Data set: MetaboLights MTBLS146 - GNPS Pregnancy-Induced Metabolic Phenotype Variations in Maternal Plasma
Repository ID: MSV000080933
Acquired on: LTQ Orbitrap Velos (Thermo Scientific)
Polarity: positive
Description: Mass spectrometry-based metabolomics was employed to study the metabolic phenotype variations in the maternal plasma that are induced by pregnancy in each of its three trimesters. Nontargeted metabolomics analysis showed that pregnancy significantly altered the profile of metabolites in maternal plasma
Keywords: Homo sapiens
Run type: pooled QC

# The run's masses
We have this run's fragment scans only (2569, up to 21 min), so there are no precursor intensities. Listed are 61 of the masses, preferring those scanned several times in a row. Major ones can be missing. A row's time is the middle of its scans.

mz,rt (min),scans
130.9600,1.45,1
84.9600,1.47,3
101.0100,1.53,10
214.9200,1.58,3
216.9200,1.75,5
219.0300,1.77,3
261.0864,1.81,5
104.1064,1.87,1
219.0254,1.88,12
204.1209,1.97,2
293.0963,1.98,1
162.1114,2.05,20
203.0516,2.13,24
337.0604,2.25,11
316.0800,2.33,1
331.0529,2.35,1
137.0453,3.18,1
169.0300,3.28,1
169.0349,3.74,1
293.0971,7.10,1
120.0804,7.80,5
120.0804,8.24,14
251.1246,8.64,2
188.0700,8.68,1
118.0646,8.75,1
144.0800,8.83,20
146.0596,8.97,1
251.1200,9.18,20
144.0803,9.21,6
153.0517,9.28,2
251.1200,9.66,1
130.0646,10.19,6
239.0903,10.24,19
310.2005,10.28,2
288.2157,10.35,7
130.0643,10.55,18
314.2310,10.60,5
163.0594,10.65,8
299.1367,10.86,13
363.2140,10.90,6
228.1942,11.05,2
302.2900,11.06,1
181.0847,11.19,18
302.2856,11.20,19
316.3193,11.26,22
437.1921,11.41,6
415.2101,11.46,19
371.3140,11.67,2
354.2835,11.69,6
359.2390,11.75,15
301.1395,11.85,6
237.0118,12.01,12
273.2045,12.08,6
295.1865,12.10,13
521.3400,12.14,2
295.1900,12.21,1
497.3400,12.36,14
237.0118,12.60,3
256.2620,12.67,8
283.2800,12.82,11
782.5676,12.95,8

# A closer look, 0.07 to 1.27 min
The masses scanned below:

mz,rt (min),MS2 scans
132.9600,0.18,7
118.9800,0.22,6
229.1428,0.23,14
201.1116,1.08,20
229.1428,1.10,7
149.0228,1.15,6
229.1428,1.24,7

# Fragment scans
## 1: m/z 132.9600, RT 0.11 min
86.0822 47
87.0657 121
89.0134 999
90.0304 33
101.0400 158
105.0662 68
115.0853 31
Reads as inorganic or metal-containing ion. This scan alone may not settle the call.

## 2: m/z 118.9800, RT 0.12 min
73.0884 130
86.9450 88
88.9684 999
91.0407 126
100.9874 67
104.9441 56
Reads as inorganic or metal-containing ion. This scan alone may not settle the call.

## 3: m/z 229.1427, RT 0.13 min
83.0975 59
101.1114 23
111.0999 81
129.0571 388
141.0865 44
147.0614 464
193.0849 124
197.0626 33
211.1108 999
Composition C12H21O4+; not identified further. This scan alone may not settle the call. Much of the strong signal is not assigned to this ion.

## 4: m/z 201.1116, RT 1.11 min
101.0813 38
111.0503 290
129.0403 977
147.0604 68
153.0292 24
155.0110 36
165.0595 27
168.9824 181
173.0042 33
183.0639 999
Tentative composition C10H17O4+. This scan alone may not settle the call. Much of the strong signal is not assigned to this ion.

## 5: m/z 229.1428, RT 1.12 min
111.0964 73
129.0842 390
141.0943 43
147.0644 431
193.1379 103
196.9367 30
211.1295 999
Tentative composition C12H21O4+. This scan alone may not settle the call.

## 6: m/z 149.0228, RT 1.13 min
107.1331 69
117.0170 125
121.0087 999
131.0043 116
Tentative composition C8H5O3+. This scan alone may not settle the call. Much of the strong signal is not assigned to this ion.

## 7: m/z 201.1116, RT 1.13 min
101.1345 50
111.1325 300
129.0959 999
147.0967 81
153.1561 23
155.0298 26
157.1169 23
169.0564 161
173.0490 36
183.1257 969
Tentative composition C10H17O4+. This scan alone may not settle the call. Much of the strong signal is not assigned to this ion.

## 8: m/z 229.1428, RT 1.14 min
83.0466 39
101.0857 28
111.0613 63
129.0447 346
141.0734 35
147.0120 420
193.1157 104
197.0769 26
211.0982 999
Composition C12H21O4+; not identified further. This scan alone may not settle the call. Much of the strong signal is not assigned to this ion.

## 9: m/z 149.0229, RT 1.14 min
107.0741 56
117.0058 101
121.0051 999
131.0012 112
Tentative composition C8H5O3+. This scan alone may not settle the call. Much of the strong signal is not assigned to this ion.

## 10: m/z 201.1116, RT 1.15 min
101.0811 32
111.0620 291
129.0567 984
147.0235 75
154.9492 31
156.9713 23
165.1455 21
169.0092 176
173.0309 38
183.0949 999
Tentative composition C10H17O4+. This scan alone may not settle the call. Much of the strong signal is not assigned to this ion.

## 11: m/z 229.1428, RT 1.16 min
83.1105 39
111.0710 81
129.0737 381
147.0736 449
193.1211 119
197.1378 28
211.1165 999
Tentative composition C12H21O4+. This scan alone may not settle the call. Much of the strong signal is not assigned to this ion.

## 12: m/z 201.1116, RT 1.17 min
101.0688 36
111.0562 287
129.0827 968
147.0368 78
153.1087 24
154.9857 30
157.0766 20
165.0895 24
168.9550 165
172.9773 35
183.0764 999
Tentative composition C10H17O4+. This scan alone may not settle the call. Much of the strong signal is not assigned to this ion.

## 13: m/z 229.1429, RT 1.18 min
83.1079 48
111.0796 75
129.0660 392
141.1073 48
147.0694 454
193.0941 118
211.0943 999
Tentative composition C12H21O4+. This scan alone may not settle the call. Much of the strong signal is not assigned to this ion.

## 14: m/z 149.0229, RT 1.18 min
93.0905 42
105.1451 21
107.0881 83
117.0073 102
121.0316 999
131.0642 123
Tentative composition C8H5O3+. This scan alone may not settle the call.

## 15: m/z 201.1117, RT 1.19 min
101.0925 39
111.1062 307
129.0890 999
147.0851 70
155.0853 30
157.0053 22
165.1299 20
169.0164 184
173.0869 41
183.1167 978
Tentative composition C10H17O4+. This scan alone may not settle the call. Much of the strong signal is not assigned to this ion.

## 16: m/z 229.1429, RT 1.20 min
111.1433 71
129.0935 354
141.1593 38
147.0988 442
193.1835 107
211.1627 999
Tentative composition C12H21O4+. This scan alone may not settle the call. Much of the strong signal is not assigned to this ion.

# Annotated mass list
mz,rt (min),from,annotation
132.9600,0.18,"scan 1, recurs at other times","probably an inorganic or metal-containing ion (perhaps background, or a peak's tail)"
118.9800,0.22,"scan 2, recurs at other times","probably an inorganic or metal-containing ion (perhaps background, or a peak's tail)"
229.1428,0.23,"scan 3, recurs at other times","probably C12H21O4+ (the spectrum may be mixed) (perhaps background, or a peak's tail)"
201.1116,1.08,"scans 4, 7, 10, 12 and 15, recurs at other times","tentatively C10H17O4+ (the spectrum may be mixed) (perhaps background, or a peak's tail)"
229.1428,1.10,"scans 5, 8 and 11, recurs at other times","tentatively C12H21O4+ (perhaps background, or a peak's tail)"
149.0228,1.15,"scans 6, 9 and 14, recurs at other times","tentatively C8H5O3+ (the spectrum may be mixed) (perhaps background, or a peak's tail)"
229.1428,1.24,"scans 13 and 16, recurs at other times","tentatively C12H21O4+ (the spectrum may be mixed) (perhaps background, or a peak's tail)"